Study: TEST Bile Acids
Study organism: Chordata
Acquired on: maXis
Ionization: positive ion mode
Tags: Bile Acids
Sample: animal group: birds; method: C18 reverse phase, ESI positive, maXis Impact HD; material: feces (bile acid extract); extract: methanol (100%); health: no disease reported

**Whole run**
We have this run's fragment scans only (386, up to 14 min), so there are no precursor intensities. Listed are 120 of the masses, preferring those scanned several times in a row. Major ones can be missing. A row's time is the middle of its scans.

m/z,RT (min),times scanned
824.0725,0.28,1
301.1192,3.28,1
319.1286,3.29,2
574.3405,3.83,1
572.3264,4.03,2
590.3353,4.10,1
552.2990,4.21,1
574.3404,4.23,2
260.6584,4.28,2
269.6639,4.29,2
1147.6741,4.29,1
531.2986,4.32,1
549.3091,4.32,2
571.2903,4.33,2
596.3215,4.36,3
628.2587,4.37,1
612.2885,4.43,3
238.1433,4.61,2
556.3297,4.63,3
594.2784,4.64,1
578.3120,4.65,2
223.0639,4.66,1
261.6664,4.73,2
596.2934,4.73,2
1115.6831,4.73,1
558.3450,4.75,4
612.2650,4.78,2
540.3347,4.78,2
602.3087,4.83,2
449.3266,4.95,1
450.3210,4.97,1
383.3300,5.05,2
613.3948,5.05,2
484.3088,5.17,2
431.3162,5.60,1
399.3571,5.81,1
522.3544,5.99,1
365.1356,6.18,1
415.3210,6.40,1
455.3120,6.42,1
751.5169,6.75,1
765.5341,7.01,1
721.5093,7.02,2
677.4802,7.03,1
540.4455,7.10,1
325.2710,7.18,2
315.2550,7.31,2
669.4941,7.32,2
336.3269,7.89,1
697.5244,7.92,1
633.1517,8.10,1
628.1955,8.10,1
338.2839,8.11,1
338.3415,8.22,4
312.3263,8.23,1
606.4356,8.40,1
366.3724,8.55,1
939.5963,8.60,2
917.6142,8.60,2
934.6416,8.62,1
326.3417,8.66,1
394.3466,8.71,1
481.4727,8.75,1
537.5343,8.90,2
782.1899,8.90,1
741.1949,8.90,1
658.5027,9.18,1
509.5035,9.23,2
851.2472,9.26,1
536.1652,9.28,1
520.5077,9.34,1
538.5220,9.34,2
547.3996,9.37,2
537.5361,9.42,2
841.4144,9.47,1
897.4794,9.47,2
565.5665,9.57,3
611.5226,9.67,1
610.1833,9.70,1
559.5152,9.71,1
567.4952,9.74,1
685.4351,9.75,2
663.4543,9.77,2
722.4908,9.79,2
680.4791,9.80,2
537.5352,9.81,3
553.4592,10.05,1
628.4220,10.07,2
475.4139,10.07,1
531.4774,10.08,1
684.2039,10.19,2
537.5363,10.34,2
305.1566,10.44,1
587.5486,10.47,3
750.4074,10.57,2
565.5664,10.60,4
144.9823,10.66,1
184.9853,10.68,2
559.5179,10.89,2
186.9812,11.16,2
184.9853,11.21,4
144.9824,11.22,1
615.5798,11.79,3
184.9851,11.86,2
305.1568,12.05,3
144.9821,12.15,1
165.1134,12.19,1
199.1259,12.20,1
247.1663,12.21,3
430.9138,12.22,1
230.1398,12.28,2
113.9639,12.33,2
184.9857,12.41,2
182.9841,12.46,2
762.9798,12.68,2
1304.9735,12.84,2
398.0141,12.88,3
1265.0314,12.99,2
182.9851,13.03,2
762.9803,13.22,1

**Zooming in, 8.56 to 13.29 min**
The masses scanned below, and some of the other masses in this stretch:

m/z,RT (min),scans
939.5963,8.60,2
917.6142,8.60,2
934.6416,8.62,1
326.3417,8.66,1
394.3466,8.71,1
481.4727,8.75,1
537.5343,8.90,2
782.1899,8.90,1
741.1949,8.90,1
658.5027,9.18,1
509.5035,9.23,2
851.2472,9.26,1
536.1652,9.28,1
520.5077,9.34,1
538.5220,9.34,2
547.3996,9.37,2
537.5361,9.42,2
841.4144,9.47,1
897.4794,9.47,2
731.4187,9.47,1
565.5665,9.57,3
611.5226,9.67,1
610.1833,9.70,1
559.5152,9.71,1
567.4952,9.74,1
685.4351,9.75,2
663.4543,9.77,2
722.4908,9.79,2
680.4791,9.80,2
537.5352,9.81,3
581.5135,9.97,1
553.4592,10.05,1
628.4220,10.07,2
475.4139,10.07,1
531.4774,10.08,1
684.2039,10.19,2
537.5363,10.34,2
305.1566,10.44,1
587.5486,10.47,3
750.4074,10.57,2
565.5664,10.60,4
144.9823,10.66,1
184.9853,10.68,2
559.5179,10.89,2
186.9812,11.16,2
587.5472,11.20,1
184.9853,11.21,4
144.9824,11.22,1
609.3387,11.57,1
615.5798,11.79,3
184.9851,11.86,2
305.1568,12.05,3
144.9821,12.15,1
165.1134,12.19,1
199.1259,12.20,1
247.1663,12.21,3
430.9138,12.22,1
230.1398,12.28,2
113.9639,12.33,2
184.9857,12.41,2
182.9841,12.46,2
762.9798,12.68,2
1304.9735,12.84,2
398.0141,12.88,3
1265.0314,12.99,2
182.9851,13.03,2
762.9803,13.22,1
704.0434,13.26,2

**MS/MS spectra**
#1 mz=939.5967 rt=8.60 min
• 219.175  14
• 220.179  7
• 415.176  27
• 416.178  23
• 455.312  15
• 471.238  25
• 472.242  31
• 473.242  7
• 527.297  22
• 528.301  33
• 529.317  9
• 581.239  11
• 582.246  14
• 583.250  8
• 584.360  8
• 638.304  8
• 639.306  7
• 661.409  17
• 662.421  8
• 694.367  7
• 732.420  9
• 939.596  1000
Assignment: Ion formula probably C56H84NaO10+. (p = 0.57).
Ranked candidates for C56H84O10 [M+Na]+:
- CC(C)(C)c1cc(CCC(=O)OCC(CO)(COC(=O)CCc2cc(C(C)(C)C)c(O)c(C(C)(C)C)c2)COC(=O)CCc2cc(C(C)(C)C)c(O)c(C(C)(C)C)c2)cc(C(C)(C)C)c1O: 0.38
- none of these: 0.62
Peaks:
- m/z 219.175 C15H23O+
- m/z 415.176 C23H27O7+
- m/z 416.178 C30H24O2+•
- m/z 455.312 C27H44NaO4+
- m/z 471.238 C27H35O7+
- m/z 472.242 C25H37NaO7+•
- m/z 527.297 C29H44NaO7+
- m/z 529.317 C31H45O7+
- m/z 581.239 C32H37O10+
- m/z 582.246 C32H38O10+•
- m/z 583.250 C30H40NaO10+
- m/z 638.304 C34H47NaO10+•
- m/z 694.367 C38H55NaO10+•
- m/z 732.420 C42H61NaO9+•
- m/z 939.596 C56H84NaO10+ precursor

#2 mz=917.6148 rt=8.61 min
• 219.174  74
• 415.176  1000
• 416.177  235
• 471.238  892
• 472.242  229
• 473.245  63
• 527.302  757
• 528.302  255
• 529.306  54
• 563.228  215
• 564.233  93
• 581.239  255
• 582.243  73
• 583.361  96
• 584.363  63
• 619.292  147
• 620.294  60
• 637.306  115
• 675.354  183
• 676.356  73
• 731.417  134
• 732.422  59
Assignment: Tentatively CC(C)(C)c1cc(CCC(=O)OCC(CO)(COC(=O)CCc2cc(C(C)(C)C)c(O)c(C(C)(C)C)c2)COC(=O)CCc2cc(C(C)(C)C)c(O)c(C(C)(C)C)c2)cc(C(C)(C)C)c1O (C56H84O10, [M+H]+). (p = 0.62).
Ranked candidates for C56H84O10 [M+H]+:
- CC(C)(C)c1cc(CCC(=O)OCC(CO)(COC(=O)CCc2cc(C(C)(C)C)c(O)c(C(C)(C)C)c2)COC(=O)CCc2cc(C(C)(C)C)c(O)c(C(C)(C)C)c2)cc(C(C)(C)C)c1O: 0.62
- none of these: 0.38
Peaks:
- m/z 219.174 C15H23O+
- m/z 415.176 C23H27O7+
- m/z 471.238 C27H35O7+
- m/z 527.302 C31H43O7+
- m/z 563.228 C32H35O9+
- m/z 581.239 C32H37O10+
- m/z 583.361 C35H51O7+
- m/z 675.354 C40H51O9+
- m/z 731.417 C44H59O9+ (loss of C12H26O)

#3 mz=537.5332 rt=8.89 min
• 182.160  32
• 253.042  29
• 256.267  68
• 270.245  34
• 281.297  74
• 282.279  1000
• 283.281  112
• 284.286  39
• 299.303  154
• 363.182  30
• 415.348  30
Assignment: Ion formula probably C34H69N2O2+. This scan alone may not settle the call. (p = 0.65).
Ranked candidates for C34H68N2O2 [M+H]+:
- N-[2-(hexadecanoylamino)ethyl]hexadecanamide, CCCCCCCCCCCCCCCC(=O)NCCNC(=O)CCCCCCCCCCCCCCC: 0.28
- 2-hexyl-N-[2-(2-hexyldecanoylamino)ethyl]decanamide, CCCCCCCCC(CCCCCC)C(=O)NCCNC(=O)C(CCCCCC)CCCCCCCC: 0.03
- none of these: 0.69
Peaks:
- m/z 282.279 C18H36NO+

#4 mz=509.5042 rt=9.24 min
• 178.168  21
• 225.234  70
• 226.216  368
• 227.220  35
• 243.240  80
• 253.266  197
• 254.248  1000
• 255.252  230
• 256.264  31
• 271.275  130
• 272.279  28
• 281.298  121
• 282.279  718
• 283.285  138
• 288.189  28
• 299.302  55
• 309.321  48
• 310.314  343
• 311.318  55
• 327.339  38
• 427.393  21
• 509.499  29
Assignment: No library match. Tentative formulas, best first: C32H65N2O2+ 0.37.

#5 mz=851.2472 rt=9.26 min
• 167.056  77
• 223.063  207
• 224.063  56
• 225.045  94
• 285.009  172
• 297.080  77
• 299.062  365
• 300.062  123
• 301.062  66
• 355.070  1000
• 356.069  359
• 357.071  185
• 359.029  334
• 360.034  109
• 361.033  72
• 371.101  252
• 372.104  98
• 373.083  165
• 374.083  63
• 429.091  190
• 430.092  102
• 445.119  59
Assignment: Likely siloxane background ion. (p = 0.95)

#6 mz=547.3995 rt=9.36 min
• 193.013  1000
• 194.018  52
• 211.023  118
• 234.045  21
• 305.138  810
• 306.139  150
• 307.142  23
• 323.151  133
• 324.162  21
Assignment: Ion C33H55O6+, likely [M+H]+ of C33H54O6; structure open. (p = 0.97). Class: Benzene and substituted derivatives.
Ranked candidates for C33H54O6 [M+H]+:
- Tris(2-ethylhexyl)trimellitate, CCCCC(CC)COC(=O)c1ccc(C(=O)OCC(CC)CCCC)c(C(=O)OCC(CC)CCCC)c1: 0.27
- trioctyl benzene-1,2,4-tricarboxylate, CCCCCCCCOC(=O)c1ccc(C(=O)OCCCCCCCC)c(C(=O)OCCCCCCCC)c1: 0.19
- tris(6-methylheptyl) benzene-1,2,4-tricarboxylate, CC(C)CCCCCOC(=O)c1ccc(C(=O)OCCCCCC(C)C)c(C(=O)OCCCCCC(C)C)c1: 0.05
- trioctan-2-yl benzene-1,2,4-tricarboxylate, CCCCCCC(C)OC(=O)c1ccc(C(=O)OC(C)CCCCCC)c(C(=O)OC(C)CCCCCC)c1: 0.04
- none of these: 0.45
Peaks:
- m/z 193.013 C9H5O5+
- m/z 211.023 C9H7O6+
- m/z 305.138 C17H21O5+

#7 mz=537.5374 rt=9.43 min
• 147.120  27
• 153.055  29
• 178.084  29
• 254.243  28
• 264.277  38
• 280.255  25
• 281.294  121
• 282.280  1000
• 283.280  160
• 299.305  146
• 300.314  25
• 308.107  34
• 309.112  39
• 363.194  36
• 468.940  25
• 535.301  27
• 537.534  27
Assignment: Ion formula probably C34H69N2O2+. This scan alone may not settle the call. (p = 0.65).
Ranked candidates for C34H68N2O2 [M+H]+:
- N-(1-amino-3-hydroxyoctadec-4-en-2-yl)hexadecanamide, CCCCCCCCCCCCCC=CC(O)C(CN)NC(=O)CCCCCCCCCCCCCCC: 0.37
- none of these: 0.63
Peaks:
- m/z 281.294 C18H37N2+
- m/z 282.280 C18H36NO+
- m/z 299.305 C18H39N2O+
- m/z 537.534 C34H69N2O2+ precursor

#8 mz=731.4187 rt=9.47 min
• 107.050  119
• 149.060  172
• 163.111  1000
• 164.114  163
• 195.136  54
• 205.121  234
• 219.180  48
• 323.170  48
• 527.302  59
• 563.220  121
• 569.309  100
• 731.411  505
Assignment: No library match. Formula: undetermined. Fragments with one fitting formula: 163.111 C11H15O+, 107.050 C7H7O+.

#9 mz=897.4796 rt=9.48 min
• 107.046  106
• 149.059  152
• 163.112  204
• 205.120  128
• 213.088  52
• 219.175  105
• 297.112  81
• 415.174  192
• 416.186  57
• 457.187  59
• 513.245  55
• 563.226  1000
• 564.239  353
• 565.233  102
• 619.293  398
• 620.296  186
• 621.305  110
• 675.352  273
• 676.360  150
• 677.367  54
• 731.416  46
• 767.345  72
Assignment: Ion formula probably C53H69O12+. (p = 0.57).
Ranked candidates for C53H68O12 [M+H]+:
- CC(C)(C)c1cc(CCC(=O)OCC(COC(=O)CCc2ccc(O)cc2)(COC(=O)CCc2ccc(O)cc2)COC(=O)CCc2cc(C(C)(C)C)c(O)c(C(C)(C)C)c2)ccc1O (in silico): 0.14
- none of these: 0.86
Peaks:
- m/z 149.059 C9H9O2+
- m/z 163.112 C11H15O+
- m/z 297.112 C18H17O4+
- m/z 415.174 C23H27O7+
- m/z 563.226 C32H35O9+
- m/z 621.305 C36H45O9+
- m/z 675.352 C40H51O9+
- m/z 676.360 C40H52O9+•
- m/z 677.367 C40H53O9+
- m/z 731.416 C44H59O9+ (loss of C9H10O3)
- m/z 767.345 C45H51O11+ (loss of C8H18O)

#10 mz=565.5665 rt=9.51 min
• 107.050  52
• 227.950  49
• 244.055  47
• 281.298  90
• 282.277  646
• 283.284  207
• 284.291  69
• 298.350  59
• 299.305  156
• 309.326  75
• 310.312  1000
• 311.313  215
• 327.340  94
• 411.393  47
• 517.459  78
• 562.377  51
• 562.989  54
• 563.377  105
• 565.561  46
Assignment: The ion is C36H73N2O2+. This scan alone may not settle the call.

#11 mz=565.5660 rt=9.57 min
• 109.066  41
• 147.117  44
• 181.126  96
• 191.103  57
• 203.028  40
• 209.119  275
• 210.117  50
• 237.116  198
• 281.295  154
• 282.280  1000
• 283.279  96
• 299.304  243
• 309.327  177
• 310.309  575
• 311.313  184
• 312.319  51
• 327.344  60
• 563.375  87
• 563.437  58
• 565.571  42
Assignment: Likely N-[2-(hexadecanoylamino)ethyl]octadecanamide, CCCCCCCCCCCCCCCCCC(=O)NCCNC(=O)CCCCCCCCCCCCCCC or a close isomer (C36H72N2O2, [M+H]+).

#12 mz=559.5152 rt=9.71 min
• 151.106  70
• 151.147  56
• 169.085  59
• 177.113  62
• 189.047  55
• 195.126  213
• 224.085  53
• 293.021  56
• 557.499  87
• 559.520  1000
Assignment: Ion formula probably C34H68N2NaO2+. This ion alone may not settle the call.

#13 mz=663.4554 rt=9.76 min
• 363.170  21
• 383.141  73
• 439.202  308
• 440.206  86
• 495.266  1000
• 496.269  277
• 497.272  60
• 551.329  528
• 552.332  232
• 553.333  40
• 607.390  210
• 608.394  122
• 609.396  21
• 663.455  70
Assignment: Neutral formula C42H63O4P ([M+H]+); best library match Tris(2,4-di-tert-butylphenyl)phosphate, SMILES CC(C)(C)c1ccc(OP(=O)(Oc2ccc(C(C)(C)C)cc2C(C)(C)C)Oc2ccc(C(C)(C)C)cc2C(C)(C)C)c(C(C)(C)C)c1. Isomers are not excluded. Belongs to Organic acids and derivatives / Organic phosphoric acids and derivatives.
Peaks:
- m/z 383.141 C22H24O4P+
- m/z 439.202 C26H32O4P+
- m/z 495.266 C30H40O4P+ (loss of C12H24)
- m/z 551.329 C34H48O4P+ (loss of C8H16)
- m/z 607.390 C38H56O4P+ (loss of C4H8)
- m/z 663.455 C42H64O4P+ precursor

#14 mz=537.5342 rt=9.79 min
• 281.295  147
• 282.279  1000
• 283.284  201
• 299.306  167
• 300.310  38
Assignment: Tentatively N-[2-(hexadecanoylamino)ethyl]hexadecanamide, CCCCCCCCCCCCCCCC(=O)NCCNC(=O)CCCCCCCCCCCCCCC or a related isomer (C34H68N2O2, [M+H]+). (p = 0.50). Class: Fatty Acyls.
Peaks:
- m/z 281.295 C18H37N2+
- m/z 282.279 C18H36NO+
- m/z 299.306 C18H39N2O+

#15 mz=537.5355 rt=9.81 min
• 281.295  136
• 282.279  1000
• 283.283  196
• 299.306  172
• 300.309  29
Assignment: Tentatively N-[2-(hexadecanoylamino)ethyl]hexadecanamide, CCCCCCCCCCCCCCCC(=O)NCCNC(=O)CCCCCCCCCCCCCCC or a related isomer (C34H68N2O2, [M+H]+). (p = 0.50). Class: Fatty Acyls.
Peaks:
- m/z 281.295 C18H37N2+
- m/z 282.279 C18H36NO+
- m/z 299.306 C18H39N2O+

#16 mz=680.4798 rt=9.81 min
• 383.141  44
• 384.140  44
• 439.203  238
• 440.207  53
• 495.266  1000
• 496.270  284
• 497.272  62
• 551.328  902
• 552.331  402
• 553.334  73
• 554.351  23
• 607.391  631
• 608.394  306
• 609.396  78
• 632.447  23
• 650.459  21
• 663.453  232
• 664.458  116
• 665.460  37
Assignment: Elutes with scan 13, and the two masses fit one molecule, C42H63O4P, as [M+H]+ there and [M+NH4]+ here. Likely Tris(2,4-di-tert-butylphenyl)phosphate, CC(C)(C)c1ccc(OP(=O)(Oc2ccc(C(C)(C)C)cc2C(C)(C)C)Oc2ccc(C(C)(C)C)cc2C(C)(C)C)c(C(C)(C)C)c1 (C42H63O4P, [M+NH4]+). (p = 0.80). Class: Organic phosphoric acids and derivatives.
Ranked candidates for C42H63O4P [M+NH4]+:
- Tris(2,4-di-tert-butylphenyl)phosphate, CC(C)(C)c1ccc(OP(=O)(Oc2ccc(C(C)(C)C)cc2C(C)(C)C)Oc2ccc(C(C)(C)C)cc2C(C)(C)C)c(C(C)(C)C)c1: 0.80
- none of these: 0.20
Peaks:
- m/z 383.141 C22H24O4P+
- m/z 439.203 C26H32O4P+
- m/z 495.266 C30H40O4P+ (loss of C12H27N)
- m/z 551.328 C34H48O4P+ (loss of C8H19N)
- m/z 607.391 C38H56O4P+ (loss of C4H11N)
- m/z 663.453 C42H64O4P+ (loss of NH3)

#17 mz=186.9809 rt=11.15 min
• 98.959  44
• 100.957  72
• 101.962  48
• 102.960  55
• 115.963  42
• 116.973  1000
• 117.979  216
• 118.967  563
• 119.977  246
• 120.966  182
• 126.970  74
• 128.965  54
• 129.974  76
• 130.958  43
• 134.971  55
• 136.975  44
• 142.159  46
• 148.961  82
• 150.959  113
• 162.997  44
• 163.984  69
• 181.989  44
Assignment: Likely inorganic or metal-containing ion. (p = 0.80)

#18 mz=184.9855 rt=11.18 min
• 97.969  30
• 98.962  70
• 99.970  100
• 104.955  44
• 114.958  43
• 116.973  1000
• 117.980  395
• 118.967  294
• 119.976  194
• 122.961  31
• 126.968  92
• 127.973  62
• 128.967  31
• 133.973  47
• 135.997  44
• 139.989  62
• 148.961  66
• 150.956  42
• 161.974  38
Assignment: Likely inorganic or metal-containing ion. (p = 0.80)

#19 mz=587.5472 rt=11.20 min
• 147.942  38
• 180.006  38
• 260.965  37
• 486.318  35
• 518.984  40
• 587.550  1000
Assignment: Likely inorganic or metal-containing ion. (p = 0.65)

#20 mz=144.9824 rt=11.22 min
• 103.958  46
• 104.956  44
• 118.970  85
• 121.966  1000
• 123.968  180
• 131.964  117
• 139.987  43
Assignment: Likely inorganic or metal-containing ion. (p = 0.80)

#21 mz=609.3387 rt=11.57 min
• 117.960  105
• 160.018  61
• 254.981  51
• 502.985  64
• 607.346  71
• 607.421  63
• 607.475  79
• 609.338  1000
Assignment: Ion formula probably C34H50NaO8+. This scan alone may not settle the call.

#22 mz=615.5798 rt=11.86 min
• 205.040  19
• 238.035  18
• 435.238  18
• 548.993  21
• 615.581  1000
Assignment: The ion is C38H76N2NaO2+. This ion alone may not settle the call.

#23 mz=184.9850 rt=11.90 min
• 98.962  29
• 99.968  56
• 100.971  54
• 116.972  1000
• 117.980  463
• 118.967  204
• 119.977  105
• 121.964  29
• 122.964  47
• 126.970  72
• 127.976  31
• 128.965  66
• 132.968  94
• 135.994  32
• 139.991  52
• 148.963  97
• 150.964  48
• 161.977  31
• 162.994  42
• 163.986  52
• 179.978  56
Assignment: Likely inorganic or metal-containing ion. (p = 0.80)

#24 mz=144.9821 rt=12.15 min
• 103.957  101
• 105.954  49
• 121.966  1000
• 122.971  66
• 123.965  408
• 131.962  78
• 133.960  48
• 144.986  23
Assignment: Likely inorganic or metal-containing ion. (p = 0.80)

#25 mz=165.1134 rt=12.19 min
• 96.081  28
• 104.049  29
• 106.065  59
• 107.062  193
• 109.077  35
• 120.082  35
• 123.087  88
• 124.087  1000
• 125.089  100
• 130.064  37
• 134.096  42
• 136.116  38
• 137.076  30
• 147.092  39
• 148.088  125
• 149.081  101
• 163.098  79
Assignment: The ion is C8H13N4+. This scan alone may not settle the call. (p = 0.98).
Peaks:
- m/z 106.065 C7H8N+ (loss of CH5N3)
- m/z 124.087 C6H10N3+ (loss of C2H3N)
- m/z 149.081 C7H9N4+ (loss of CH4)

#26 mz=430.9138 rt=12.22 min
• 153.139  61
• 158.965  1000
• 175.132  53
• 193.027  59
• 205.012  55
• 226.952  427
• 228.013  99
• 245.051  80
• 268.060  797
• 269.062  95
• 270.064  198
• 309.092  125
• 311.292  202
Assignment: Likely salt cluster ion. (p = 0.91)

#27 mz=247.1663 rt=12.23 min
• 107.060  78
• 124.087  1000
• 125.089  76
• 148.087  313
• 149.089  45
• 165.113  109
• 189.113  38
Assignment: Ion formula probably C12H19N6+. (p = 0.74).
Peaks:
- m/z 107.060 C6H7N2+ (loss of C6H12N4)
- m/z 124.087 C6H10N3+ (loss of C6H9N3)
- m/z 148.087 C8H10N3+ (loss of C4H9N3)
- m/z 165.113 C8H13N4+ (loss of C4H6N2)

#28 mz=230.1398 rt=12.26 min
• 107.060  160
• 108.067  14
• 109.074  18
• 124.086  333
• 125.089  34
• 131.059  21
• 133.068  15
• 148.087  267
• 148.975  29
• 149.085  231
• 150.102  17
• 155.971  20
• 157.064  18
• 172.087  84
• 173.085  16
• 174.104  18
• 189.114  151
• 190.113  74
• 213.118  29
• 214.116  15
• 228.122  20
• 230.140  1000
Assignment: Ion formula probably C12H16N5+. This ion alone may not settle the call. (p = 0.71).
Peaks:
- m/z 107.060 C6H7N2+ (loss of C6H9N3)
- m/z 124.086 C6H10N3+ (loss of C6H6N2)
- m/z 131.059 C8H7N2+ (loss of C4H9N3)
- m/z 148.087 C8H10N3+ (loss of C4H6N2)
- m/z 150.102 C8H12N3+ (loss of C4H4N2)
- m/z 172.087 C10H10N3+ (loss of C2H6N2)
- m/z 189.114 C10H13N4+ (loss of C2H3N)
- m/z 230.140 C12H16N5+ precursor

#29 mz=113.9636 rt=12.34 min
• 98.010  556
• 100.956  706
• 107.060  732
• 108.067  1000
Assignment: Likely inorganic or metal-containing ion. This scan alone may not settle the call. (p = 0.78)

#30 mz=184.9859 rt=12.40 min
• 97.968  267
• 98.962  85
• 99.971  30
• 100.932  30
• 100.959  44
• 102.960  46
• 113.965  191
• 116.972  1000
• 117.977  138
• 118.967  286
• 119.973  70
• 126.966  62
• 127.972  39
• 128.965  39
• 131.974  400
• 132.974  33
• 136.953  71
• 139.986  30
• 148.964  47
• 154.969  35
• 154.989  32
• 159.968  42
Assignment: Likely inorganic or metal-containing ion. This scan alone may not settle the call. (p = 0.77)

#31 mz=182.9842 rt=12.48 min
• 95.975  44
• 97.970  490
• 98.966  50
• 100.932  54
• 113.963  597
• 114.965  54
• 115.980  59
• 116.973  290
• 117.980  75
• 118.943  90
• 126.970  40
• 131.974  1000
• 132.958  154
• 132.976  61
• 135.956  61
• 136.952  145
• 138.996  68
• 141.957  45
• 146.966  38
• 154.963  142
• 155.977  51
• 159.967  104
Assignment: Likely inorganic or metal-containing ion. (p = 0.80)

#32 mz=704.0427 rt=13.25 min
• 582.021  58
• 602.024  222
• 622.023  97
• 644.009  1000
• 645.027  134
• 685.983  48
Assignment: Best formula C19H21ClF3N3O20 as [M+H]+; not identified further.
Peaks:
- m/z 582.021 C16H16ClF3N3O15+ (loss of C3H6O5)
- m/z 602.024 C19H15F3NO18+
- m/z 644.009 C18H18ClF3NO19+ (loss of CH4N2O)
- m/z 645.027 C17H20ClF2N2O20+ (loss of C2H2FN)

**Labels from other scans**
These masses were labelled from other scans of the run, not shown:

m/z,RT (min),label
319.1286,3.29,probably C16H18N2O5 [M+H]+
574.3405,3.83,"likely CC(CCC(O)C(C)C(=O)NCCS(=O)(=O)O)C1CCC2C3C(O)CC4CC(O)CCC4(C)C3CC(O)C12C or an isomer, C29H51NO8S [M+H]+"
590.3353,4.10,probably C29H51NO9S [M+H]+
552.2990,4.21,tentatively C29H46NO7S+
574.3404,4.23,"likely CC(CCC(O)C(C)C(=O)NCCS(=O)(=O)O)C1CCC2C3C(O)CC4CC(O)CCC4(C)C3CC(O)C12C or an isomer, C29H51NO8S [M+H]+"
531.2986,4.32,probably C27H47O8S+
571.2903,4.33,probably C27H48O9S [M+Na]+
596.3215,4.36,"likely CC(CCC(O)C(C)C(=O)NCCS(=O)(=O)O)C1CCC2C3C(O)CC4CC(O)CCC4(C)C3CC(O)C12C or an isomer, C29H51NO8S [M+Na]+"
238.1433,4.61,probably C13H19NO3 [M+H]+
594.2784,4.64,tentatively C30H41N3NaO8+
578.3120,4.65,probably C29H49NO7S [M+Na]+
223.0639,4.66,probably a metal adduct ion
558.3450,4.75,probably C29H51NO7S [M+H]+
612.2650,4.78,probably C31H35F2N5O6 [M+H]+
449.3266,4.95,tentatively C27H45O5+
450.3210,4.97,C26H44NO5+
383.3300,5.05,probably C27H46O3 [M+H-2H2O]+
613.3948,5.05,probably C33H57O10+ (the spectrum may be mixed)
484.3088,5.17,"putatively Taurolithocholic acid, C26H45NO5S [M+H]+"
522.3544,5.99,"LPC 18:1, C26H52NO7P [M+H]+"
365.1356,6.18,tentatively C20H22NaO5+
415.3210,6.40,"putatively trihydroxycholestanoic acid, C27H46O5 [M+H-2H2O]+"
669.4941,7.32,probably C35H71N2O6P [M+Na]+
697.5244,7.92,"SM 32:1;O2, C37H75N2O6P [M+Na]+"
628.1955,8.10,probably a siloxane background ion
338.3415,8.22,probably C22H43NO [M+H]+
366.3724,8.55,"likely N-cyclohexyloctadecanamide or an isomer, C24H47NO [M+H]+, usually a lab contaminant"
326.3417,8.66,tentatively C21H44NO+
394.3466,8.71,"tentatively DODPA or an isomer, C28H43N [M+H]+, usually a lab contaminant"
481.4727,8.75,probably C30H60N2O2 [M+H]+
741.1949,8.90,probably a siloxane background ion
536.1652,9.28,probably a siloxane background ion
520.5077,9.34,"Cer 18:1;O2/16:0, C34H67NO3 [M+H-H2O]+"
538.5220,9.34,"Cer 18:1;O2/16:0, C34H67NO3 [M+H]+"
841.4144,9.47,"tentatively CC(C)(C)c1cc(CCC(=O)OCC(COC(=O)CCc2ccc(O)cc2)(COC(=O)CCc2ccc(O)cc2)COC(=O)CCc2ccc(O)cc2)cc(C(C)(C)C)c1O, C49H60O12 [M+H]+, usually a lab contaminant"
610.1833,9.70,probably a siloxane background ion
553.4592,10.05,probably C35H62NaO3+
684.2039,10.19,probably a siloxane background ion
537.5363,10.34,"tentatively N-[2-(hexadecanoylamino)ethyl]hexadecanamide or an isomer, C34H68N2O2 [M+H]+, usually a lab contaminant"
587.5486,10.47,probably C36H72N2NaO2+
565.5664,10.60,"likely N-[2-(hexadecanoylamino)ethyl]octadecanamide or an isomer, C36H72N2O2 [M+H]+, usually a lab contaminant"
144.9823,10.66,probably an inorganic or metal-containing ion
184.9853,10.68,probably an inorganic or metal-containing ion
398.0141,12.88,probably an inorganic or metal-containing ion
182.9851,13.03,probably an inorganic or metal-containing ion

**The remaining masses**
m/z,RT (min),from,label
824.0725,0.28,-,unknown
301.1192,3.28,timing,probably [M+H-H2O]+ of the molecule that gives 319.1286 (C16H18N2O5)
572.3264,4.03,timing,probably [M+H-H2O]+ of the molecule that gives 590.3353 (C29H51NO9S)
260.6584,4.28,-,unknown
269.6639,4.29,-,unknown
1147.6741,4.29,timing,probably [2M+H]+ of the molecule that gives 574.3404 (C29H51NO8S)
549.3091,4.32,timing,probably [M+H]+ of the molecule that gives 571.2903 (C27H48O9S)
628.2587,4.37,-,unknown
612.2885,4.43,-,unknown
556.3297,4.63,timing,probably [M+H]+ of the molecule that gives 578.3120 (C29H49NO7S)
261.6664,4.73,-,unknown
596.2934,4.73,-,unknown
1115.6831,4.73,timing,probably [2M+H]+ of the molecule that gives 558.3450 (C29H51NO7S)
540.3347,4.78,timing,probably [M+H-H2O]+ of the molecule that gives 558.3450 (C29H51NO7S)
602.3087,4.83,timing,probably [M+2Na-H]+ of the molecule that gives 558.3450 (C29H51NO7S)
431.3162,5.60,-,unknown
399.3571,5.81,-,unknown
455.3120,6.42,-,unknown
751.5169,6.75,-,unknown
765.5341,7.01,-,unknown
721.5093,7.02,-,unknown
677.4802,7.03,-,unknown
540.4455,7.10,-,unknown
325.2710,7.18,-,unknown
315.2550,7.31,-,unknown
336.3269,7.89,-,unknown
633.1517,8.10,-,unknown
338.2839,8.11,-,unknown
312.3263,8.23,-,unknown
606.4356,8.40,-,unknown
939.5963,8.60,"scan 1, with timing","probably [M+Na]+ of the molecule that gives 917.6142 (C56H84O10), usually a lab contaminant"
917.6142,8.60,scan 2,"tentatively CC(C)(C)c1cc(CCC(=O)OCC(CO)(COC(=O)CCc2cc(C(C)(C)C)c(O)c(C(C)(C)C)c2)COC(=O)CCc2cc(C(C)(C)C)c(O)c(C(C)(C)C)c2)cc(C(C)(C)C)c1O, C56H84O10 [M+H]+, usually a lab contaminant"
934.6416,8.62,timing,"probably [M+NH4]+ of the molecule that gives 917.6142 (C56H84O10), usually a lab contaminant"
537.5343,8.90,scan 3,tentatively C34H69N2O2+
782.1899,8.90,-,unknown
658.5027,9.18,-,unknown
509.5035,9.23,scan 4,unknown
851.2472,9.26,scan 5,probably a siloxane background ion
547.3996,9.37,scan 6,probably C33H54O6 [M+H]+
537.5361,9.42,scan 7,tentatively C34H69N2O2+
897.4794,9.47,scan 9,tentatively C53H69O12+
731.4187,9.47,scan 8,unknown
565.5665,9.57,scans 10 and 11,"likely N-[2-(hexadecanoylamino)ethyl]octadecanamide or an isomer, C36H72N2O2 [M+H]+, usually a lab contaminant"
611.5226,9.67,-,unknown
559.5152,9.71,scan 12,tentatively C34H68N2NaO2+
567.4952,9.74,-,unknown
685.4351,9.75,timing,"probably [M+Na]+ of the molecule that gives 663.4543 (putatively Tris(2,4-di-tert-butylphenyl)phosphate), usually a lab contaminant"
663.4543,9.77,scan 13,"putatively Tris(2,4-di-tert-butylphenyl)phosphate, C42H63O4P [M+H]+, usually a lab contaminant"
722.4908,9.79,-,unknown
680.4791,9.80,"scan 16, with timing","probably [M+NH4]+ of the molecule that gives 663.4543 (putatively Tris(2,4-di-tert-butylphenyl)phosphate), usually a lab contaminant"
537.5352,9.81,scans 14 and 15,"tentatively N-[2-(hexadecanoylamino)ethyl]hexadecanamide or an isomer, C34H68N2O2 [M+H]+, usually a lab contaminant"
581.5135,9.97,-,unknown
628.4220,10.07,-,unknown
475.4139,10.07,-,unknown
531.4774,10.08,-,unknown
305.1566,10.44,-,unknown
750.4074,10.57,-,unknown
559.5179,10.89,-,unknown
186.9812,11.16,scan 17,probably an inorganic or metal-containing ion
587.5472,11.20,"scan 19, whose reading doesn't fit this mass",unknown
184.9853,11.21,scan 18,probably an inorganic or metal-containing ion
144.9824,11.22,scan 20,probably an inorganic or metal-containing ion
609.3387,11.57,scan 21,tentatively C34H50NaO8+
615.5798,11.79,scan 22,probably C38H76N2NaO2+
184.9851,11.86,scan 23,probably an inorganic or metal-containing ion
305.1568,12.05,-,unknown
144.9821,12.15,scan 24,probably an inorganic or metal-containing ion
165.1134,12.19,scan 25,probably C8H13N4+
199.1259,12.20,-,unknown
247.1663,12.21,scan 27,tentatively C12H19N6+
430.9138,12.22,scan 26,probably a salt cluster ion
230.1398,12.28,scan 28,tentatively C12H16N5+
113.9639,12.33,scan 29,probably an inorganic or metal-containing ion
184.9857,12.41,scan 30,probably an inorganic or metal-containing ion
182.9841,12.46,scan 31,probably an inorganic or metal-containing ion
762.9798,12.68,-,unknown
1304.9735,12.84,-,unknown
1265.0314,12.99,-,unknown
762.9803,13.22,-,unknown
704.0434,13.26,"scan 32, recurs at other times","probably C19H21ClF3N3O20 [M+H]+ (perhaps background, or a peak's tail)"

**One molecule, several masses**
- At 3.29 min, 2 masses probably come from one molecule, C16H18N2O5: 319.1286 [M+H]+ and 301.1192 [M+H-H2O]+.
- At 4.10 min, 2 masses probably come from one molecule, C29H51NO9S: 590.3353 [M+H]+ and 572.3264 [M+H-H2O]+.
- At 4.23 min, 2 masses probably come from one molecule, likely CC(CCC(O)C(C)C(=O)NCCS(=O)(=O)O)C1CCC2C3C(O)CC4CC(O)CCC4(C)C3CC(O)C12C or an isomer (C29H51NO8S): 574.3404 [M+H]+ and 1147.6741 [2M+H]+.
- At 4.33 min, 2 masses probably come from one molecule, C27H48O9S: 571.2903 [M+Na]+ and 549.3091 [M+H]+.
- At 4.65 min, 2 masses probably come from one molecule, C29H49NO7S: 578.3120 [M+Na]+ and 556.3297 [M+H]+.
- At 4.75 min, 4 masses probably come from one molecule, C29H51NO7S: 558.3450 [M+H]+, 540.3347 [M+H-H2O]+, 602.3087 [M+2Na-H]+ and 1115.6831 [2M+H]+.
- At 8.60 min, 3 masses probably come from one molecule, tentatively CC(C)(C)c1cc(CCC(=O)OCC(CO)(COC(=O)CCc2cc(C(C)(C)C)c(O)c(C(C)(C)C)c2)COC(=O)CCc2cc(C(C)(C)C)c(O)c(C(C)(C)C)c2)cc(C(C)(C)C)c1O (C56H84O10), usually a lab contaminant: 917.6142 [M+H]+, 939.5963 [M+Na]+ and 934.6416 [M+NH4]+.
- At 9.77 min, 3 masses probably come from one molecule, putatively Tris(2,4-di-tert-butylphenyl)phosphate (C42H63O4P), usually a lab contaminant: 663.4543 [M+H]+, 685.4351 [M+Na]+ and 680.4791 [M+NH4]+.